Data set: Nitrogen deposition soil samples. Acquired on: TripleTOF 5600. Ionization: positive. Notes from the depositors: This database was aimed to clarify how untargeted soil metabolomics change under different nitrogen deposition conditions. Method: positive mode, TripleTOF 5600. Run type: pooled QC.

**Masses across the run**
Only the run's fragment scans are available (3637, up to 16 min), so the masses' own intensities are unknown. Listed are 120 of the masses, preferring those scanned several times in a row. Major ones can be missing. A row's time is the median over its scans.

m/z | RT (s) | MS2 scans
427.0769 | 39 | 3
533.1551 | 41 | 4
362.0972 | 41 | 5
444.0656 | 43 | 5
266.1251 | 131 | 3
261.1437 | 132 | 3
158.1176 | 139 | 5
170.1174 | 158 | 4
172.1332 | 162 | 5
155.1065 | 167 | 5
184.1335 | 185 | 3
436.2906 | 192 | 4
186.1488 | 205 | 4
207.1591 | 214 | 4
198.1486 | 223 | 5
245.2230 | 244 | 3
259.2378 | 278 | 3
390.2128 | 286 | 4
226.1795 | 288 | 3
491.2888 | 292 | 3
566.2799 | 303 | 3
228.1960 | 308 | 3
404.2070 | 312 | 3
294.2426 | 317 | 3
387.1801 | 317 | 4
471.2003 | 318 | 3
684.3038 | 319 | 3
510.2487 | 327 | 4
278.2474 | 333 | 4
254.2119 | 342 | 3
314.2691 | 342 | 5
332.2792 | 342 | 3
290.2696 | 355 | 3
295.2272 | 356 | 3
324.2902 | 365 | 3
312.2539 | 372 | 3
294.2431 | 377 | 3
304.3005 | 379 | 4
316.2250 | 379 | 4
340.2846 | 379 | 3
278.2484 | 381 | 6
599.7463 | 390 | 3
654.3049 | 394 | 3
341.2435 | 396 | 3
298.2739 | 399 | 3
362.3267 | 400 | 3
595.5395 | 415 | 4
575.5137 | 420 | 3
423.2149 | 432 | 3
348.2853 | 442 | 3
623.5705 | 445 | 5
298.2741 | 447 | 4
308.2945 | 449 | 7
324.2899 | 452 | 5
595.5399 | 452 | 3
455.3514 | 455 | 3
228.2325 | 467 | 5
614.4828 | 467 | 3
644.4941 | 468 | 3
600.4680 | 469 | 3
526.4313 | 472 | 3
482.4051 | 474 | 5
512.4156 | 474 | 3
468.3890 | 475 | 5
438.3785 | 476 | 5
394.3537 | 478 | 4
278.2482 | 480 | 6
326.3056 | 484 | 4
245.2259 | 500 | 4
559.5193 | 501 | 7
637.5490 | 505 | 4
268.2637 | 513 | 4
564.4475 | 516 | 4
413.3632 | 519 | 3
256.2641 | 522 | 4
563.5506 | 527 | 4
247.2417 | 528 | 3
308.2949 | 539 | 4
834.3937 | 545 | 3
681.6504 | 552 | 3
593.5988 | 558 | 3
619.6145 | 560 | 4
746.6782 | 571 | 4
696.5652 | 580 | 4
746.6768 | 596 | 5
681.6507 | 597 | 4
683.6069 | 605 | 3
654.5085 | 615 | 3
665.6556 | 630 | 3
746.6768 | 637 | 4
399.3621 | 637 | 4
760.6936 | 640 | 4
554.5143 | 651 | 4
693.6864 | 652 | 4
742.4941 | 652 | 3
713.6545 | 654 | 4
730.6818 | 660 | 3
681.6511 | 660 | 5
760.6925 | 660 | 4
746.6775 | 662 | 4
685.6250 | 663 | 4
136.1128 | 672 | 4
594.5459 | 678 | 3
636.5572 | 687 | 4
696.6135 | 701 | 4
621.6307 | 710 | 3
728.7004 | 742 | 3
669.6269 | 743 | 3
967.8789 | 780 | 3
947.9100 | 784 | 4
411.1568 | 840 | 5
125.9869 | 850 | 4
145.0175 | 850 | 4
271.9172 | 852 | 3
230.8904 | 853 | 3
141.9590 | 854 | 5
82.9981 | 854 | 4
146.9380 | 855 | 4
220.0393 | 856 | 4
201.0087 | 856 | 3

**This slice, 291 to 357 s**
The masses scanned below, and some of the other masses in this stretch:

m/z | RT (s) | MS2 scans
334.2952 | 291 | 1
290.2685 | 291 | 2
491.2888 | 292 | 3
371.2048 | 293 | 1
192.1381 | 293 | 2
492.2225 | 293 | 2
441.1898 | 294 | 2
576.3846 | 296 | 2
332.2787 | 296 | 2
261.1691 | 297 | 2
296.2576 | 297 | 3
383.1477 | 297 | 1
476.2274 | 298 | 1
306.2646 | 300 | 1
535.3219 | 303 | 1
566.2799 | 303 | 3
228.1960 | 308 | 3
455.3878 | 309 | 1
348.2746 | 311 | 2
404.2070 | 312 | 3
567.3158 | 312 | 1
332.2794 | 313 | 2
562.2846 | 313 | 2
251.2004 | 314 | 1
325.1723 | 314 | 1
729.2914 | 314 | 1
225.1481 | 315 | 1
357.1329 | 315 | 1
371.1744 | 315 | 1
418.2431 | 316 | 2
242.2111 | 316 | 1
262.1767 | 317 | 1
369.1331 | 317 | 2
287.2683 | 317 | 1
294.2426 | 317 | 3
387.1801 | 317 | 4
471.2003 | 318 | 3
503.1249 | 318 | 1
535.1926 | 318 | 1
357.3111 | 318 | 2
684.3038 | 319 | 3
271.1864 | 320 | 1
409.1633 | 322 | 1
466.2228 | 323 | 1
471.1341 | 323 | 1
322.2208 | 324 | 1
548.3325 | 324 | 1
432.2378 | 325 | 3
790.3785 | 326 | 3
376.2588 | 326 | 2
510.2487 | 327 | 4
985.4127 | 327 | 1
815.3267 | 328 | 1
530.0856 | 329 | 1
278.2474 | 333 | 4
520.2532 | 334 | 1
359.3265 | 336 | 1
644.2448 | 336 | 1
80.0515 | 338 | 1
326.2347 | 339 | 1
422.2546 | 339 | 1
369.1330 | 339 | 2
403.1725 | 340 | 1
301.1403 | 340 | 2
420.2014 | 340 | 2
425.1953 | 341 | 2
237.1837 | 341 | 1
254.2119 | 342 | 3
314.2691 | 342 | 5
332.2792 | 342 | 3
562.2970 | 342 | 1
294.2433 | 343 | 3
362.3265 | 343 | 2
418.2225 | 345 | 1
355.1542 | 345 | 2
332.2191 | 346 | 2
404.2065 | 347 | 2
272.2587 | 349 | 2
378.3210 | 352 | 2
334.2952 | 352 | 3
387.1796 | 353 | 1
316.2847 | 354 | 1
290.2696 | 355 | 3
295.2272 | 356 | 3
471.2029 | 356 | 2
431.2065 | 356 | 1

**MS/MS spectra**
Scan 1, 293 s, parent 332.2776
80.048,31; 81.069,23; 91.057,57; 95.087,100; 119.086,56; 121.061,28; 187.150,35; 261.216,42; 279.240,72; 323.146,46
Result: Tentative composition C18H38NO4+. A better scan would help confirm this.

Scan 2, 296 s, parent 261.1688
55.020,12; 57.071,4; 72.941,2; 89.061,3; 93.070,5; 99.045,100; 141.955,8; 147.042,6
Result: Likely formula C13H24O5 ([M+H]+, ion C13H25O5+). Confidence 0.81.
Fragment ions: 99.045 C5H7O2+ | 93.070 C7H9+
Ranked candidates for C13H24O5 [M+H]+: 2-[2-(2-butoxyethoxy)ethoxy]ethyl prop-2-enoate, C=CC(=O)OCCOCCOCCOCCCC (0.46) | something else (0.54)

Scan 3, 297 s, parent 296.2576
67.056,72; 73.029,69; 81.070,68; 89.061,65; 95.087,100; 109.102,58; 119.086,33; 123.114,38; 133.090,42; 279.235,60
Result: Ion formula C18H34NO2+; adduct and structure open. Some main peaks are unassigned, so the spectrum may be mixed.

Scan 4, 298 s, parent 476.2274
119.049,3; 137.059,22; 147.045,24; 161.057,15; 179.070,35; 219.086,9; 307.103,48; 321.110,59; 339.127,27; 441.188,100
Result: Tentative composition C23H35NNaO8+. Another ion of the same compound would help confirm this. Confidence 0.56.
Fragment ions: 339.127 C14H22NNaO7+• | 321.110 C20H17O4+ | 219.086 C9H15O6+ | 179.070 C10H11O3+ | 161.057 C8H10NaO2+ | 147.045 C9H7O2+

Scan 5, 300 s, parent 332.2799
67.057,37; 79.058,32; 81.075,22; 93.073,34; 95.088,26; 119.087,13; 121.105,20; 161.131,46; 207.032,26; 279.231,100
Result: Tentative composition C18H38NO4+.

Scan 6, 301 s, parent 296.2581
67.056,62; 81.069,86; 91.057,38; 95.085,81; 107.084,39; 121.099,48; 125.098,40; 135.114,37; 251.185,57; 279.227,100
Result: Ion formula C18H34NO2+; adduct and structure open. A better scan would help confirm this. Some main peaks are unassigned, so the spectrum may be mixed.

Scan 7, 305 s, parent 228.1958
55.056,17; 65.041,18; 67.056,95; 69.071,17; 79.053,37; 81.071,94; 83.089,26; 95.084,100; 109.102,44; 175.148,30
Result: Ion formula C13H26NO2+; adduct and structure open. A better scan would help confirm this.

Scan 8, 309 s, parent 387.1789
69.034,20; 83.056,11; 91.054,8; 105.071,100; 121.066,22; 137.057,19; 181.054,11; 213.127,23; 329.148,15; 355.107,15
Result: Likely formula C22H26O6 ([M+H]+, ion C22H27O6+). Confidence 0.79.
Fragment ions: 213.127 C15H17O+ | 121.066 C8H9O+ | 105.071 C8H9+ | 91.054 C7H7+ | 69.034 C4H5O+
Ranked candidates for C22H26O6 [M+H]+: Cc1ccc(C2OC3COC(c4ccc(C)cc4)OC3C(C(O)CO)O2)cc1 (0.46) | Cc1ccc(C2OC3COC(c4ccccc4C)OC3C(C(O)CO)O2)cc1 (0.11) | Cc1cccc(C2OC3COC(c4cccc(C)c4)OC3C(C(O)CO)O2)c1 (0.06) | something else (0.37)

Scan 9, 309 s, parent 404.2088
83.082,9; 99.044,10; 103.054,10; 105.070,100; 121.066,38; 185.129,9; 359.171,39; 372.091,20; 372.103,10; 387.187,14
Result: Comes out with scan 8, and together they fit one molecule, C22H26O6, as [M+H]+ there and [M+NH4]+ here. Without that clue: Tentative composition C23H26N5O2+. Confidence 0.69.
Fragment ions: 185.129 C9H17N2O2+ | 121.066 C8H9O+ | 105.070 C8H9+ | 103.054 C8H7+ | 99.044 C5H7O2+

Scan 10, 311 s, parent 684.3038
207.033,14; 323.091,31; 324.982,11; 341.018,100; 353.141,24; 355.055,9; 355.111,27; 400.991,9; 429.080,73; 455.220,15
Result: Formula candidates: C36H46NO12+ 0.10.

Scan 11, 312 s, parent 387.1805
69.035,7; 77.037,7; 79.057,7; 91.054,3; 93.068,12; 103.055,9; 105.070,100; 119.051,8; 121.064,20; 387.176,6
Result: [M+H]+ of C22H26O6; best candidate, uncertain: Cc1ccc(C2OC3COC(c4ccc(C)cc4)OC3C(C(O)CO)O2)cc1. Confidence 0.50.
Fragment ions: 121.064 C8H9O+ | 105.070 C8H9+ | 103.055 C8H7+ | 77.037 C6H5+
Ranked candidates for C22H26O6 [M+H]+: Cc1ccc(C2OC3COC(c4ccc(C)cc4)OC3C(C(O)CO)O2)cc1 (0.50) | Cc1ccc(C2OCC(C3OC(c4ccc(C)cc4)OC3C(O)CO)O2)cc1 (0.05) | Cc1ccc(C2OCC(C(O)C(O)C3COC(c4ccc(C)cc4)O3)O2)cc1 (0.04) | something else (0.41)

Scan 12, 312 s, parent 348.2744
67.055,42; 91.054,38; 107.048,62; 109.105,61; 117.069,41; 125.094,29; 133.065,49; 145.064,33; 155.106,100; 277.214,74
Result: Likely formula C18H34O5 ([M+NH4]+, ion C18H38NO5+). Confidence 0.82.
Fragment ions: 155.106 C9H15O2+ | 145.064 C10H9O+ | 133.065 C9H9O+ | 107.048 C7H7O+ | 91.054 C7H7+ | 67.055 C5H7+

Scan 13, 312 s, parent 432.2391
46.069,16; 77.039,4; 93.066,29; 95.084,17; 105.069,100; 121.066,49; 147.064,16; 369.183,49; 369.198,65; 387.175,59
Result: Tentative composition C24H34NO6+. A better scan would help confirm this.

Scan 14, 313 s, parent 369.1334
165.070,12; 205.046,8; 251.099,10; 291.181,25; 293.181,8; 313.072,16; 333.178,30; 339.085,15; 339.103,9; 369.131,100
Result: Ion formula C21H21O6+; adduct and structure open. A better scan would help confirm this.

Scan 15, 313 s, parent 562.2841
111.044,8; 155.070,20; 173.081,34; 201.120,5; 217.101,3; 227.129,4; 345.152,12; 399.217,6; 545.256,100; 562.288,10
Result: Tentative composition C26H44NO12+. Confidence 0.69.
Fragment ions: 562.288 C26H44NO12+ (precursor) | 545.256 C26H41O12+ loss of NH3 | 399.217 C24H31O5+ | 345.152 C16H25O8+ | 173.081 C8H13O4+ | 155.070 C8H11O3+ | 111.044 C6H7O2+

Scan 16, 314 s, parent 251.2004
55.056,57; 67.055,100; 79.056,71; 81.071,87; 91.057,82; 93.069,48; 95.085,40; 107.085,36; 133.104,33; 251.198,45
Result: Ion formula C16H27O2+; adduct and structure open. A better scan would help confirm this.

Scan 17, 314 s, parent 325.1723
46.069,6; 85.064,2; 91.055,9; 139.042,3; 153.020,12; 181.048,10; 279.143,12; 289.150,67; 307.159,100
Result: Precursor loses 2 H2O to 289.150. Fragments with one fitting formula: 91.055 C7H7+.

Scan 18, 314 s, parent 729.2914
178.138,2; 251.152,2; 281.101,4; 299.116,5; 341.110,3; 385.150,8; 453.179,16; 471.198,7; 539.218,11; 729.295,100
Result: Tentative composition C32H50NaO17+. Another ion of the same compound would help confirm this. Confidence 0.67.
Fragment ions: 729.295 C32H50NaO17+ (precursor) | 539.218 C19H39O17+ | 471.198 C24H32NaO8+ | 341.110 C12H21O11+

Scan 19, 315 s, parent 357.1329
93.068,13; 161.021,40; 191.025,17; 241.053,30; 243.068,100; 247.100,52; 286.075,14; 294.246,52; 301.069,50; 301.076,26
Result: Tentative composition C20H21O6+. This spectrum alone may not be enough to confirm it. Some main peaks are unassigned, so the spectrum may be mixed.

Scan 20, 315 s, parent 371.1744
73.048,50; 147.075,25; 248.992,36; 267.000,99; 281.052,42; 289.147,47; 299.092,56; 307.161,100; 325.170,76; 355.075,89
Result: Ion formula C22H24N2NaO2+; adduct and structure open. Another ion of the same compound would help confirm this. Some main peaks are unassigned, so the spectrum may be mixed.

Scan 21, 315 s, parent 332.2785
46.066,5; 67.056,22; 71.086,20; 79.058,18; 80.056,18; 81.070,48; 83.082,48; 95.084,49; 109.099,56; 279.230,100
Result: Ion formula C18H38NO4+; adduct and structure open. A better scan would help confirm this.

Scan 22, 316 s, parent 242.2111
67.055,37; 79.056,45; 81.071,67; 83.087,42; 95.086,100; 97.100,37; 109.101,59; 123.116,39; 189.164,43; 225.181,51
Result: Tentative composition C14H28NO2+. A better scan would help confirm this. Confidence 0.81.
Fragment ions: 189.164 C14H21+ loss of 2 H2O + NH3 | 109.101 C8H13+ | 95.086 C7H11+ | 83.087 C6H11+ | 81.071 C6H9+ | 67.055 C5H7+

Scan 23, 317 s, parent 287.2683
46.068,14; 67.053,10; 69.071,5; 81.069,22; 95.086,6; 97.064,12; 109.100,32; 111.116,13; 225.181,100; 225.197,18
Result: Fragments with one fitting formula: 111.116 C8H15+, 69.071 C5H9+.

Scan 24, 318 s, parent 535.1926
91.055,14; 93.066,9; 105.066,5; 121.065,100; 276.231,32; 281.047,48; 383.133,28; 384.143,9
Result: Formula candidates: C25H31N2O11+ 0.16. Fragments with one fitting formula: 91.055 C7H7+.

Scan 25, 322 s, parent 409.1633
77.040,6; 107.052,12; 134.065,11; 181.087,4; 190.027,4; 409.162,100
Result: Elutes with scan 11, and together they fit one molecule, C22H26O6, as [M+H]+ there and [M+Na]+ here. That would make the ion C22H26NaO6+.

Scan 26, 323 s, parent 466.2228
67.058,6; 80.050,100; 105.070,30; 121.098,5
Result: Tentative composition C27H32NO6+. Confidence 0.52.
Fragment ions: 105.070 C8H9+ | 80.050 C5H6N+

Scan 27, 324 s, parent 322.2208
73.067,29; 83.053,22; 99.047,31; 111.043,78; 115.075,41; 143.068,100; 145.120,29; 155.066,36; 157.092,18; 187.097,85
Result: Not annotated.

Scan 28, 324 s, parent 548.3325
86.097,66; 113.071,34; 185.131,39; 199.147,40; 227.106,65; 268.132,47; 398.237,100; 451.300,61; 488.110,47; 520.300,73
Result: Precursor loses C2H4 to 520.300. Fragments with one fitting formula: 113.071 C5H9N2O+, 86.097 C5H12N+. Commonly read as 86.097 (leucine or isoleucine immonium), though other structures fit.

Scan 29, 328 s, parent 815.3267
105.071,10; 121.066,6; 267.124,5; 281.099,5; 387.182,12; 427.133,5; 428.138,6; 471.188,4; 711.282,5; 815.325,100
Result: Tentative composition C36H56NaO19+. Another ion of the same compound would help confirm this. Confidence 0.59.
Fragment ions: 815.325 C36H56NaO19+ (precursor) | 387.182 C22H27O6+ | 281.099 C12H18NaO6+ | 267.124 C14H19O5+ | 121.066 C8H9O+ | 105.071 C8H9+

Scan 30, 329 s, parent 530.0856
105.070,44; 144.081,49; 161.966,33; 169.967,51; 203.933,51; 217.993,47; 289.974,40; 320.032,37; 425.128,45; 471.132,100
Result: Fragments with one fitting formula: 144.081 C10H10N+, 105.070 C8H9+.

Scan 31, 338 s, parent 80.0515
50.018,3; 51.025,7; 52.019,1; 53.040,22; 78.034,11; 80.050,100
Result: Ion formula C5H6N+; adduct and structure open.

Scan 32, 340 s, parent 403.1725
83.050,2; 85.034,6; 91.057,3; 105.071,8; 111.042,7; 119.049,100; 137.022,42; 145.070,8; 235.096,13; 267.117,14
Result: Likely formula C22H26O7 ([M+H]+, ion C22H27O7+). A better scan would help confirm this. Confidence 0.84.
Fragment ions: 267.117 C21H15+ | 235.096 C13H15O4+ | 119.049 C8H7O+ | 105.071 C8H9+
Ranked candidates for C22H26O7 [M+H]+: Cc1ccc(C2OC3COC(c4ccc(CO)cc4)OC3C(C(O)CO)O2)cc1 (in silico) (0.05) | Cc1ccc(C2OCC3OC(c4ccc(CO)cc4)OC(C(O)CO)C3O2)cc1 (in silico) (0.03) | Cc1ccc(C(=O)OCC(O)C(O)C(O)C2COC(c3ccc(C)cc3)O2)cc1 (in silico) (0.03) | something else (0.89)

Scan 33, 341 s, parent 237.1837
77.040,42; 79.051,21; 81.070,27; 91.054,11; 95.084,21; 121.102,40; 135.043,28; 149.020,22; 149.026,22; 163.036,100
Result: Fragments with one fitting formula: 91.054 C7H7+, 81.070 C6H9+.

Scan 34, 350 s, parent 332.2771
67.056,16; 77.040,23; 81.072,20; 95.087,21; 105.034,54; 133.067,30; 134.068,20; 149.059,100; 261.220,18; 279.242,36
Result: Tentative composition C18H38NO4+. A better scan would help confirm this.

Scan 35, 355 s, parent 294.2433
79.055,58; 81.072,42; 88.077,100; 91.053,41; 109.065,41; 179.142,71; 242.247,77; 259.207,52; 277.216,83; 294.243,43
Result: Ion formula C18H32NO2+; adduct and structure open. Confidence 0.98.
Fragment ions: 294.243 C18H32NO2+ (precursor) | 277.216 C18H29O2+ loss of NH3 | 259.207 C18H27O+ loss of H2O + NH3 | 179.142 C12H19O+ | 109.065 C7H9O+ | 91.053 C7H7+ | 79.055 C6H7+

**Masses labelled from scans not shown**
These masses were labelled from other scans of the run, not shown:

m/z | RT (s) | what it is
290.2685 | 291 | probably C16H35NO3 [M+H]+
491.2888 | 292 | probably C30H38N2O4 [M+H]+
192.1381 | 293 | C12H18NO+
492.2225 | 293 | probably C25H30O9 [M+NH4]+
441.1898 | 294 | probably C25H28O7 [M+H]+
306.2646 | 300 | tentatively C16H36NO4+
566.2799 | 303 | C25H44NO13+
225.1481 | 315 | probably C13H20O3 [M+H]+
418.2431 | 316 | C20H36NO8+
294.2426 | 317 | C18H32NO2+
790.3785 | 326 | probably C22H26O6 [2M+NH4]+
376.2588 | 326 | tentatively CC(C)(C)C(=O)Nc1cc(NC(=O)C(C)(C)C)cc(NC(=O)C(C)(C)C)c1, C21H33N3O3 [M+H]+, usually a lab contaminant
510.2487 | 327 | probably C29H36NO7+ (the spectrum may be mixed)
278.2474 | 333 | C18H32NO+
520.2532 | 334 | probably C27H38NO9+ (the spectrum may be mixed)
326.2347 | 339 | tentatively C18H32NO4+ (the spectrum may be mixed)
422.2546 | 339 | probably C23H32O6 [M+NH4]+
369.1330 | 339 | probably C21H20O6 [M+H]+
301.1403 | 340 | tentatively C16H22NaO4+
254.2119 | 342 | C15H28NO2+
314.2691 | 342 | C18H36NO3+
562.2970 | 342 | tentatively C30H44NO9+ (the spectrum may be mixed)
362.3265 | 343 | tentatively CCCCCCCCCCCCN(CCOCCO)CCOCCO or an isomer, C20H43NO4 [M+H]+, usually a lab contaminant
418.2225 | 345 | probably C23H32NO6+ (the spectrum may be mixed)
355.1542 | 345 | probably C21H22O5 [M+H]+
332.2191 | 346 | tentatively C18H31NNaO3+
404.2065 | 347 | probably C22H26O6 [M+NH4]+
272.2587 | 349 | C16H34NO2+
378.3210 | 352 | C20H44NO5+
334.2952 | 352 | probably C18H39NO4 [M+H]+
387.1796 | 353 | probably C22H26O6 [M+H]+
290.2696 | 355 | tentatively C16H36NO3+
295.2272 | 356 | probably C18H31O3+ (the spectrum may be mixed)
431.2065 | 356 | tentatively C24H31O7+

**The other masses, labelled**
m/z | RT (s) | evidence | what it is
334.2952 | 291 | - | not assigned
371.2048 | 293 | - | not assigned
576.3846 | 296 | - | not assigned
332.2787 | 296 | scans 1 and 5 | tentatively C18H38NO4+
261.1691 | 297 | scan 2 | probably C13H24O5 [M+H]+
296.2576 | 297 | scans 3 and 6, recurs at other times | probably C18H34NO2+ (the spectrum may be mixed) (perhaps background, or a peak's tail)
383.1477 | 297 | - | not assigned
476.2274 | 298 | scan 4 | tentatively C23H35NNaO8+
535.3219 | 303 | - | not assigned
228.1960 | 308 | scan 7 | probably C13H26NO2+
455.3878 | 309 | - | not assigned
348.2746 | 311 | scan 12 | probably C18H34O5 [M+NH4]+
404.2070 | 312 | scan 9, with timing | tentatively C23H26N5O2+, though it may just be [M+NH4]+ of the molecule that gives 387.1801 (C22H26O6)
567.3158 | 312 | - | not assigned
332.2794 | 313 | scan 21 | probably C18H38NO4+
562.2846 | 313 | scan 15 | tentatively C26H44NO12+
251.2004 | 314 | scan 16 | probably C16H27O2+
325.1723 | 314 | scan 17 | not assigned
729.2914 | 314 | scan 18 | tentatively C32H50NaO17+
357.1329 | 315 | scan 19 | tentatively C20H21O6+ (the spectrum may be mixed)
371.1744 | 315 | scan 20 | probably C22H24N2NaO2+ (the spectrum may be mixed)
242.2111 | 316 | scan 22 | tentatively C14H28NO2+
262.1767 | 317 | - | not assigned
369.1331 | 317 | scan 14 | probably C21H21O6+
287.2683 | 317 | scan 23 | not assigned
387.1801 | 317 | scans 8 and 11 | tentatively Cc1ccc(C2OC3COC(c4ccc(C)cc4)OC3C(C(O)CO)O2)cc1, C22H26O6 [M+H]+
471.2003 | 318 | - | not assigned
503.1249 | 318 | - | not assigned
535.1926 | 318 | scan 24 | not assigned
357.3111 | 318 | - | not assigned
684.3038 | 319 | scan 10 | not assigned
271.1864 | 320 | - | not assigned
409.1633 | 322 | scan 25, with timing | probably [M+Na]+ of the molecule that gives 387.1801 (C22H26O6)
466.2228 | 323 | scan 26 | tentatively C27H32NO6+
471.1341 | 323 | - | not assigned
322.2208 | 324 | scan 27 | not assigned
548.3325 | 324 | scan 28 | not assigned
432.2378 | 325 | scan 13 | tentatively C24H34NO6+
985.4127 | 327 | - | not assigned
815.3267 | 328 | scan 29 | tentatively C36H56NaO19+
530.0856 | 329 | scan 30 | not assigned
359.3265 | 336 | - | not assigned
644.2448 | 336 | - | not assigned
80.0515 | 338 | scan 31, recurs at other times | probably C5H6N+ (perhaps background, or a peak's tail)
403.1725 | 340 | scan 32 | probably C22H26O7 [M+H]+
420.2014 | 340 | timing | probably [M+NH4]+ of the molecule that gives 403.1725 (C22H26O7)
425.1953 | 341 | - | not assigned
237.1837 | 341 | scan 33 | not assigned
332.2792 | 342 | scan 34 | tentatively C18H38NO4+
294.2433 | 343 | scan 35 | C18H32NO2+
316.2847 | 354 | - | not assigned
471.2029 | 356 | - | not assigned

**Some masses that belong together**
- At 317 s, 2 masses probably come from one molecule, tentatively Cc1ccc(C2OC3COC(c4ccc(C)cc4)OC3C(C(O)CO)O2)cc1 (C22H26O6): 387.1801 [M+H]+ and 409.1633 [M+Na]+.
- At 340 s, 2 masses probably come from one molecule, C22H26O7: 403.1725 [M+H]+ and 420.2014 [M+NH4]+.